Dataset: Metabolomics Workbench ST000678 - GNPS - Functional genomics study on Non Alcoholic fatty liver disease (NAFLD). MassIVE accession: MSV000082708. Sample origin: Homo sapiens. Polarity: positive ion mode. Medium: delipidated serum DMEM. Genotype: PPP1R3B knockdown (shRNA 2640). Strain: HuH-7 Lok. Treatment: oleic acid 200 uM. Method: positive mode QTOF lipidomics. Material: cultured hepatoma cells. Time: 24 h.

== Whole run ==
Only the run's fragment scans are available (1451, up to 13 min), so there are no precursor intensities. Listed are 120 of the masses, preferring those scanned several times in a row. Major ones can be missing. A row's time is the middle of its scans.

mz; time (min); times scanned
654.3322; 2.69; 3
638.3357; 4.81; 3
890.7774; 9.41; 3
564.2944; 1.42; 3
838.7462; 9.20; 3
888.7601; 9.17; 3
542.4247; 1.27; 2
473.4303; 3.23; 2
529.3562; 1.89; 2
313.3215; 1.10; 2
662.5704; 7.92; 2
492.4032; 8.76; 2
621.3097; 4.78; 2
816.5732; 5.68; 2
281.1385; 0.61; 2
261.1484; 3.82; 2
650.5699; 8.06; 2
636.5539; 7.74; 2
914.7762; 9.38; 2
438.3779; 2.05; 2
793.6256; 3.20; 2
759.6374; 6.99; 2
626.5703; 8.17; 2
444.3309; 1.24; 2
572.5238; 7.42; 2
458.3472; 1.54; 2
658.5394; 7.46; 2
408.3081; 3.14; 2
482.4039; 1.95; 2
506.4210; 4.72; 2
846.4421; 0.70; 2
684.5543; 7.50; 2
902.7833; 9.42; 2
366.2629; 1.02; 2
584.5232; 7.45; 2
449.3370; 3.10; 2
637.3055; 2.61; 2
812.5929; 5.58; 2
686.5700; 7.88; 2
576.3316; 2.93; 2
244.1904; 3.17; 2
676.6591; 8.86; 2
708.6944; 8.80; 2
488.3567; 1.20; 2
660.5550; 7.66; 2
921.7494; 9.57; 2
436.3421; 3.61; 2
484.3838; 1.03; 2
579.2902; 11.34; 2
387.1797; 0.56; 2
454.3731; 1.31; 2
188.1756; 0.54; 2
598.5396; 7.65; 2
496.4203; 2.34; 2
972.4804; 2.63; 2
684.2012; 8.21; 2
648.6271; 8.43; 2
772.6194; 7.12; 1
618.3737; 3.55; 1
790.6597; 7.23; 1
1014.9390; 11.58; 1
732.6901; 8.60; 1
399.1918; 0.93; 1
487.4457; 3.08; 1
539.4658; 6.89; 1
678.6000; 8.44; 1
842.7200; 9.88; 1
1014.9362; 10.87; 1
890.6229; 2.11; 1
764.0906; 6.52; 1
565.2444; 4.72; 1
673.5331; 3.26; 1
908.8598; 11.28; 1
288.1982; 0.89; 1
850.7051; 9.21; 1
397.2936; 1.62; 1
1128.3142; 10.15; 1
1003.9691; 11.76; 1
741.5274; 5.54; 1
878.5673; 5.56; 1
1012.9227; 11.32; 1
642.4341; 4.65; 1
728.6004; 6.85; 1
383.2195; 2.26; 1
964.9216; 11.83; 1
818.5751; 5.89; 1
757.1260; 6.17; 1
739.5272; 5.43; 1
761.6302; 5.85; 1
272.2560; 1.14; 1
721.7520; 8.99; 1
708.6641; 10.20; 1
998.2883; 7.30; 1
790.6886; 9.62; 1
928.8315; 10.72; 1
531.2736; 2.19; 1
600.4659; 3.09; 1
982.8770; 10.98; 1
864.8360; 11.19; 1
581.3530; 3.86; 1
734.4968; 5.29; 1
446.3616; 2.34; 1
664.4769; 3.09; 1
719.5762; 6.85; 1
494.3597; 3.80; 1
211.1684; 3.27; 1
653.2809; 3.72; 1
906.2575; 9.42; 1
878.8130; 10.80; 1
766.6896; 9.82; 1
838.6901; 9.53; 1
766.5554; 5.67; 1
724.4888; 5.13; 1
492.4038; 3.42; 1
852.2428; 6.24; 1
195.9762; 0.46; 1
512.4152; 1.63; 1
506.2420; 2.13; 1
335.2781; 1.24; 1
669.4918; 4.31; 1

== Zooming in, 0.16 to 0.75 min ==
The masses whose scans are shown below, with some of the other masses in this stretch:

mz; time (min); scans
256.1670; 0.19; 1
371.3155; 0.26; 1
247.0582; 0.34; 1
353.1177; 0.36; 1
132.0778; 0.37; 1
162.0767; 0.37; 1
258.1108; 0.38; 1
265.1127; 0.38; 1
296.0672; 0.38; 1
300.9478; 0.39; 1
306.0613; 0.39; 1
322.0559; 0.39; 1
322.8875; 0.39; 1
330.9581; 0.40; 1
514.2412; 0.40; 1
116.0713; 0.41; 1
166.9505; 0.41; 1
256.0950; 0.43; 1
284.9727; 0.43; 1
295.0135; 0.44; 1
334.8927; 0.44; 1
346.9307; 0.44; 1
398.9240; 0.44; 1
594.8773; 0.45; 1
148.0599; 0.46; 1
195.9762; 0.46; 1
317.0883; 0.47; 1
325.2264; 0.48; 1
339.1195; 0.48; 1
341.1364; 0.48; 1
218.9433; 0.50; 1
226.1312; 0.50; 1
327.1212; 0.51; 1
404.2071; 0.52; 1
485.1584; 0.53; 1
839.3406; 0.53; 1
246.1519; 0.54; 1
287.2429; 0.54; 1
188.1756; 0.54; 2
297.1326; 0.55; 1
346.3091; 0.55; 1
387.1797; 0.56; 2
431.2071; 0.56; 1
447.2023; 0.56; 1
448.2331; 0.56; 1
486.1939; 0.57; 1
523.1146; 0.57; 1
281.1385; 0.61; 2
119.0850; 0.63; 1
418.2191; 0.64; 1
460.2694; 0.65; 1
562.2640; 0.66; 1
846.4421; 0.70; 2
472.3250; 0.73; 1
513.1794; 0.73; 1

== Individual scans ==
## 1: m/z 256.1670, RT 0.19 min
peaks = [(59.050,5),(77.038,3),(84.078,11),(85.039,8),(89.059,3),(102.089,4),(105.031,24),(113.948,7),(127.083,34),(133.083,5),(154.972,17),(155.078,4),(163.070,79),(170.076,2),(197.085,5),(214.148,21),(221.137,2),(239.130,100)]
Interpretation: Small ions: 59.050 C3H7O+. No confident formula. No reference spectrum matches.

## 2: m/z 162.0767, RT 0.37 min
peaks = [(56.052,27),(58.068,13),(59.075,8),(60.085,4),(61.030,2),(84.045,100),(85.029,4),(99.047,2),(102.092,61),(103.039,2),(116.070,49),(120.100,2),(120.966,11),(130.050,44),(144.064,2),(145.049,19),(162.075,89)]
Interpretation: C6H11NO4, [M+H]+: Glutamic acid gamma methyl ester or an isomer (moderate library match). C(CC(N)C(=O)O)C(=O)OC.
Peaks:
- 84.045 C4H6NO+ (loss of C2H6O3)
- 85.029 C4H5O2+ (loss of C2H7NO2)
- 103.039 C4H7O3+ (loss of C2H5NO)
- 116.070 C5H10NO2+ (loss of CH2O2)
- 130.050 C5H8NO3+ (loss of CH4O)
- 145.049 C6H9O4+ (loss of NH3)
- 162.075 C6H12NO4+ precursor

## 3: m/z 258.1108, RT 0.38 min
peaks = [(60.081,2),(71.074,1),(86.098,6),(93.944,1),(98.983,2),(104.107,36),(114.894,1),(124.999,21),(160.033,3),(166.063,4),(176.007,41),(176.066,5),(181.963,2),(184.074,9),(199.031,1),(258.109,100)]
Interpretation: Composition C8H21NO6P+; not identified further.
Peaks:
- 60.081 C3H10N+
- 98.983 H4O4P+
- 104.107 C5H14NO+
- 124.999 C2H6O4P+
- 166.063 C5H13NO3P+ (loss of C3H8O3)
- 184.074 C5H15NO4P+ (loss of C3H6O2)
- 258.109 C8H21NO6P+ precursor

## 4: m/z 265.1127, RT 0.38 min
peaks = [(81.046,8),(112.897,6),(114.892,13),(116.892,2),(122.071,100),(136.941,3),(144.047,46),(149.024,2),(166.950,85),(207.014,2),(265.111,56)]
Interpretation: Composition C12H17N4OS+; not identified further. Likely class: Diazines.
Peaks:
- 122.071 C6H8N3+
- 144.047 C6H10NOS+
- 265.111 C12H17N4OS+ precursor

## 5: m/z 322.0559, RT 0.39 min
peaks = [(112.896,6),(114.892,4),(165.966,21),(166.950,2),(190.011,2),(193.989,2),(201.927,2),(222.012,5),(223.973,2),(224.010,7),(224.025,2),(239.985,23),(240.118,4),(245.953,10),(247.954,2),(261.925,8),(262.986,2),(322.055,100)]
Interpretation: Reads as inorganic or metal-containing ion.

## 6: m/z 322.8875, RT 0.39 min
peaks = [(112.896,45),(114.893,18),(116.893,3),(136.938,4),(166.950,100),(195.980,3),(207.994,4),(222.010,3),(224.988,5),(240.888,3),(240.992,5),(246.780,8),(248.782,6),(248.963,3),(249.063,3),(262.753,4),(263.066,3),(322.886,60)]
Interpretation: Reads as inorganic or metal-containing ion.

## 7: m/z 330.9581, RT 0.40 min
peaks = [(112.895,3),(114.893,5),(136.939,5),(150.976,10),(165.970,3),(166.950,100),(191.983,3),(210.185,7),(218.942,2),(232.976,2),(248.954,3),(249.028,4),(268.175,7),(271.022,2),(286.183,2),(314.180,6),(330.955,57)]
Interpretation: Reads as inorganic or metal-containing ion.

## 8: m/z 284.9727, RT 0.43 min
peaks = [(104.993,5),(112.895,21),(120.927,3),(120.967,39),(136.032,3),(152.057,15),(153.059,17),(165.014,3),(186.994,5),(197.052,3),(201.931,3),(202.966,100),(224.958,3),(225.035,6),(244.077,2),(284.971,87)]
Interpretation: Reads as inorganic or metal-containing ion.

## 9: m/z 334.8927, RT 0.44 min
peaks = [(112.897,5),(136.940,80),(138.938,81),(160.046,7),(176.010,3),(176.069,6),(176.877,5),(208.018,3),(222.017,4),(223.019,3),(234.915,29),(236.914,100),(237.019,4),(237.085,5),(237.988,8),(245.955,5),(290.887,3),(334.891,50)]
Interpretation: Reads as inorganic or metal-containing ion.

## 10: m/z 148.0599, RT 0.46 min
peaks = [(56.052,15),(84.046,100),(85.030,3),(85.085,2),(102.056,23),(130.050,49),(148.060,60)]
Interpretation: Composition C5H10NO4+; not identified further. This scan alone may not settle the call.

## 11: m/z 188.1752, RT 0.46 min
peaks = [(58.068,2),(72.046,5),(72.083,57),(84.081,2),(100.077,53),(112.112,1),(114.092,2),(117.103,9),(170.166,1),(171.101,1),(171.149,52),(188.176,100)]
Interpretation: Level 2: N1-Acetylspermidine | C9H21N3O | [M+H]+ | CC(=O)NCCCNCCCCN Isomers are not excluded.
Peaks:
- 84.081 C5H10N+
- 100.077 C5H10NO+ (piece *CCCNC(C)=O)
- 112.112 C7H14N+ (loss of C2H8N2O)
- 114.092 C6H12NO+ (loss of C3H10N2)
- 117.103 C5H13N2O+ (piece *NCCCNC(C)=O)
- 170.166 C9H20N3+ (loss of H2O)
- 171.149 C9H19N2O+ (loss of NH3)
- 188.176 C9H22N3O+ precursor

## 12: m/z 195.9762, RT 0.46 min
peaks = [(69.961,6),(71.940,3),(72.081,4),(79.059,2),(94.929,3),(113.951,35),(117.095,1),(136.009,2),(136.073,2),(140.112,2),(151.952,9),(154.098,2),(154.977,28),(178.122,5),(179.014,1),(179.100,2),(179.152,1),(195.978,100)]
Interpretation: Reads as inorganic or metal-containing ion.

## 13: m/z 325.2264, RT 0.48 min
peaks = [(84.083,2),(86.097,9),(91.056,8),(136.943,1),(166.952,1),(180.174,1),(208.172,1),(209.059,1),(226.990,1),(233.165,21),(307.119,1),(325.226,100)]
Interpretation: Composition C21H29N2O+; not identified further. This scan alone may not settle the call.
Peaks:
- 86.097 C5H12N+
- 233.165 C14H21N2O+ (loss of C7H8)
- 325.226 C21H29N2O+ precursor

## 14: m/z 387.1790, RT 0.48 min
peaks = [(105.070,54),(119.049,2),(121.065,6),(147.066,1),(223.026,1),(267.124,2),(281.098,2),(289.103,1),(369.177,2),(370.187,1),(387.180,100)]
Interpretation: Likely formula C22H26O6 ([M+H]+, ion C22H27O6+).
Ranked candidates for C22H26O6 [M+H]+:
- Cc1ccc(C2OC3COC(c4ccc(C)cc4)OC3C(C(O)CO)O2)cc1 0.51
- Cc1ccc(C2OCC(C3OC(c4ccc(C)cc4)OC3C(O)CO)O2)cc1 0.05
- Cc1ccc(C2OCC(C(O)C(O)C3COC(c4ccc(C)cc4)O3)O2)cc1 0.04
- other 0.40
Peaks:
- 105.070 C8H9+
- 121.065 C8H9O+
- 267.124 C14H19O5+
- 387.180 C22H27O6+ precursor

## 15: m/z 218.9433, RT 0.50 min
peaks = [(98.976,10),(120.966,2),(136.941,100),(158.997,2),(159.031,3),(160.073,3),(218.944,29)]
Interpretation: Reads as inorganic or metal-containing ion.

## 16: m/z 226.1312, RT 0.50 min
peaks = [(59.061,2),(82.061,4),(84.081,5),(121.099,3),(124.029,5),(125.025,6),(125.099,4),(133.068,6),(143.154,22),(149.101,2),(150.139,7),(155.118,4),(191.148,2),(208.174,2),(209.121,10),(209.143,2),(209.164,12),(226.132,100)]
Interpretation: Comes out with scan 11, and together they fit one molecule, C9H21N3O, as [M+H]+ there and [M+K]+ here. Going by this scan only: Small ions: 143.154 C8H19N2+, 84.081 C5H10N+, 59.061 C2H7N2+. Commonly read as 84.081 (lysine or pipecolate immonium), though other structures fit. No confident formula. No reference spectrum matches.

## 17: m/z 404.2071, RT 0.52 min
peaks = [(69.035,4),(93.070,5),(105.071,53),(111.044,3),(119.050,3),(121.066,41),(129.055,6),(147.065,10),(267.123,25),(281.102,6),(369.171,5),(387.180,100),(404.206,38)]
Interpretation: Elutes with scan 14, and together they fit one molecule, C22H26O6, as [M+H]+ there and [M+NH4]+ here. The ion is then C22H30NO6+.
Ranked candidates for C22H26O6 [M+NH4]+:
- Cc1ccc(C2OC3COC(c4ccc(C)cc4)OC3C(C(O)CO)O2)cc1 0.47
- Cc1cccc(C2OC3COC(c4cccc(C)c4)OC3C(C(O)CO)O2)c1 0.06
- Cc1ccccc1C1OC2COC(c3ccccc3C)OC2C(C(O)CO)O1 0.05
- Cc1ccc(C2OCC(C3OC(c4ccc(C)cc4)OC3C(O)CO)O2)cc1 0.04
- other 0.38
Peaks:
- 93.070 C7H9+
- 105.071 C8H9+
- 121.066 C8H9O+
- 129.055 C6H9O3+
- 147.065 C6H11O4+
- 267.123 C14H19O5+
- 281.102 C14H17O6+
- 369.171 C22H25O5+ (loss of H2O + NH3)
- 387.180 C22H27O6+ (loss of NH3)
- 404.206 C22H30NO6+ precursor

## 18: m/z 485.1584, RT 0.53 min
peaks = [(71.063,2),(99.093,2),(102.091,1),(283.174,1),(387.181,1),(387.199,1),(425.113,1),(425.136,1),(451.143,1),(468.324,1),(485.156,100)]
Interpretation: Losses from the precursor: C2H4O2 to 425.136, H3PO4 to 387.181. No confident formula. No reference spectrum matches.

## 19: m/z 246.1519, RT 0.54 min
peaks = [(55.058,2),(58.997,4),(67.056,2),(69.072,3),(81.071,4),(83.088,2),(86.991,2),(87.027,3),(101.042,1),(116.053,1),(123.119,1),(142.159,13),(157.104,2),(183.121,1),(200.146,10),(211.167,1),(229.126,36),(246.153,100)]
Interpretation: [M+H]+ of C12H23NO2S; best candidate, uncertain: 2-octyl-1,3-thiazolidine-4-carboxylic acid, CCCCCCCCC1NC(C(=O)O)CS1.
Ranked candidates for C12H23NO2S [M+H]+:
- 2-octyl-1,3-thiazolidine-4-carboxylic acid, CCCCCCCCC1NC(C(=O)O)CS1 0.70
- other 0.30
Peaks:
- 81.071 C6H9+
- 87.027 C4H7S+
- 142.159 C9H20N+
- 157.104 C9H17S+ (loss of C3H7NO2)
- 200.146 C11H22NS+ (loss of CH2O2)
- 229.126 C12H21O2S+ (loss of NH3)
- 246.153 C12H24NO2S+ precursor

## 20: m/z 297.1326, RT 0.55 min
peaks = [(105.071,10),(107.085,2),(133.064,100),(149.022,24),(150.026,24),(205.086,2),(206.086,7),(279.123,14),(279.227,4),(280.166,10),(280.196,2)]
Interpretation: Losses from the precursor: H2O to 279.123. Small ions: 105.071 C8H9+. No confident formula. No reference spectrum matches.

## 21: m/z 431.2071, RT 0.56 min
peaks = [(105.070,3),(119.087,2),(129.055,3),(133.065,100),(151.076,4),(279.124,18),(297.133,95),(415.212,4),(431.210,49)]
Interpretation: Likely formula C24H30O7 ([M+H]+, ion C24H31O7+).
Peaks:
- 133.065 C9H9O+
- 151.076 C9H11O2+
- 279.124 C15H19O5+
- 297.133 C15H21O6+
- 431.210 C24H31O7+ precursor

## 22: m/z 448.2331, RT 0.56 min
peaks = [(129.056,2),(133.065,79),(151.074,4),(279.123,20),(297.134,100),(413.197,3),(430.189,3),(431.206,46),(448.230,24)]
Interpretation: Elutes with scan 21, and the two masses fit one molecule, C24H30O7, as [M+H]+ there and [M+NH4]+ here. That would make the ion C24H34NO7+.
Peaks:
- 133.065 C9H9O+
- 151.074 C9H11O2+
- 279.123 C15H19O5+
- 297.134 C15H21O6+
- 431.206 C24H31O7+ (loss of NH3)
- 448.230 C24H34NO7+ precursor

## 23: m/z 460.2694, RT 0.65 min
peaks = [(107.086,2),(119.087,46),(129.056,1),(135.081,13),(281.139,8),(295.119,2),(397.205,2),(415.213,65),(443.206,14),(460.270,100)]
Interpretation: Best ion formula, uncertain: C26H38NO6+.
Peaks:
- 119.087 C9H11+
- 135.081 C9H11O+
- 281.139 C15H21O5+
- 415.213 C24H31O6+ (loss of C2H7N)
- 460.270 C26H38NO6+ precursor

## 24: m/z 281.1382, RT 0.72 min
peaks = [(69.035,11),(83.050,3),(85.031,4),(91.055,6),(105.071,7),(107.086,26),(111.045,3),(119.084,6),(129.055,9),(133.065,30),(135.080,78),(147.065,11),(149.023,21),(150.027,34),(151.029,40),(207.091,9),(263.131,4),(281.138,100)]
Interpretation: Likely formula C15H20O5 ([M+H]+, ion C15H21O5+).
Peaks:
- 91.055 C7H7+
- 107.086 C8H11+
- 111.045 C6H7O2+
- 119.084 C9H11+
- 129.055 C6H9O3+
- 133.065 C9H9O+
- 135.080 C9H11O+
- 147.065 C6H11O4+
- 149.023 C8H5O3+
- 281.138 C15H21O5+ precursor

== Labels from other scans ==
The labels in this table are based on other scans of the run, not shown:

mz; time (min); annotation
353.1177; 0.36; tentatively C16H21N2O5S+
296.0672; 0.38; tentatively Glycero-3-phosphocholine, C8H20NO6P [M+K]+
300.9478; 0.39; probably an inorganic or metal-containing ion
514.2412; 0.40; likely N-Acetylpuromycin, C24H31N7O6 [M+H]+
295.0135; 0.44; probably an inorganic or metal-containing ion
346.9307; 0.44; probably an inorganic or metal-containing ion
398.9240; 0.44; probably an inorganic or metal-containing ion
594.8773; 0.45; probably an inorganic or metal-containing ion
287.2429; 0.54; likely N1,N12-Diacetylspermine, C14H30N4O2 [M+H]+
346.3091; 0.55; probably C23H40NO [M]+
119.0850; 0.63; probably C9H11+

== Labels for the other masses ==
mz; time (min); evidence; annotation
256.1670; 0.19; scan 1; unknown
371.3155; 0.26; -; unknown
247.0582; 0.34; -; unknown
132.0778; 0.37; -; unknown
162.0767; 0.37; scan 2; tentatively Glutamic acid gamma methyl ester or an isomer, C6H11NO4 [M+H]+
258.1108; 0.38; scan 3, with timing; probably [M+H]+ of the molecule that gives 296.0672 (tentatively Glycero-3-phosphocholine)
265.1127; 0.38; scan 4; C12H17N4OS+
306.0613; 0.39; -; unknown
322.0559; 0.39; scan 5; probably an inorganic or metal-containing ion
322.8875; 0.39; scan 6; probably an inorganic or metal-containing ion
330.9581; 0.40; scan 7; probably an inorganic or metal-containing ion
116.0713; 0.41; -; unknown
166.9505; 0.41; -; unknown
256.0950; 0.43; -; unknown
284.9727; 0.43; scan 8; probably an inorganic or metal-containing ion
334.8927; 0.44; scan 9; probably an inorganic or metal-containing ion
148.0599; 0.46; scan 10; probably C5H10NO4+
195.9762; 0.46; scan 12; probably an inorganic or metal-containing ion
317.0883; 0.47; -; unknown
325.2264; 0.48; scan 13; probably C21H29N2O+
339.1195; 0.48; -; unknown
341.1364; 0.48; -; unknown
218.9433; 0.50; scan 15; probably an inorganic or metal-containing ion
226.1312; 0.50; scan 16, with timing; probably [M+K]+ of the molecule that gives 188.1756 (putatively N1-Acetylspermidine)
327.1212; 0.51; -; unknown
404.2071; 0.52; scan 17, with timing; probably [M+NH4]+ of the molecule that gives 387.1797 (C22H26O6)
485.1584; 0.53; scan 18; unknown
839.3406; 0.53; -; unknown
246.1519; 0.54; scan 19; tentatively 2-octyl-1,3-thiazolidine-4-carboxylic acid, C12H23NO2S [M+H]+
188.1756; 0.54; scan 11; putatively N1-Acetylspermidine, C9H21N3O [M+H]+
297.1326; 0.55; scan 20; unknown
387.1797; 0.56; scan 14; probably C22H26O6 [M+H]+
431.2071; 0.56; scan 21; probably C24H30O7 [M+H]+
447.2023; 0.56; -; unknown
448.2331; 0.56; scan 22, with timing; probably [M+NH4]+ of the molecule that gives 431.2071 (C24H30O7)
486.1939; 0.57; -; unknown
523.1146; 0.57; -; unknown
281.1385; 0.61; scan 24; probably C15H20O5 [M+H]+
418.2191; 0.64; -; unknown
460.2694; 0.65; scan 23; tentatively C26H38NO6+
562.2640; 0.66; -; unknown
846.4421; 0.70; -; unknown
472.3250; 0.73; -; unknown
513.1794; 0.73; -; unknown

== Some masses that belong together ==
- At 0.38 min, 2 masses probably come from one molecule, tentatively Glycero-3-phosphocholine (C8H20NO6P): 296.0672 [M+K]+ and 258.1108 [M+H]+.
- At 0.54 min, 2 masses probably come from one molecule, putatively N1-Acetylspermidine (C9H21N3O): 188.1756 [M+H]+ and 226.1312 [M+K]+.
- At 0.56 min, 2 masses probably come from one molecule, C22H26O6: 387.1797 [M+H]+ and 404.2071 [M+NH4]+.
- At 0.56 min, 2 masses probably come from one molecule, C24H30O7: 431.2071 [M+H]+ and 448.2331 [M+NH4]+.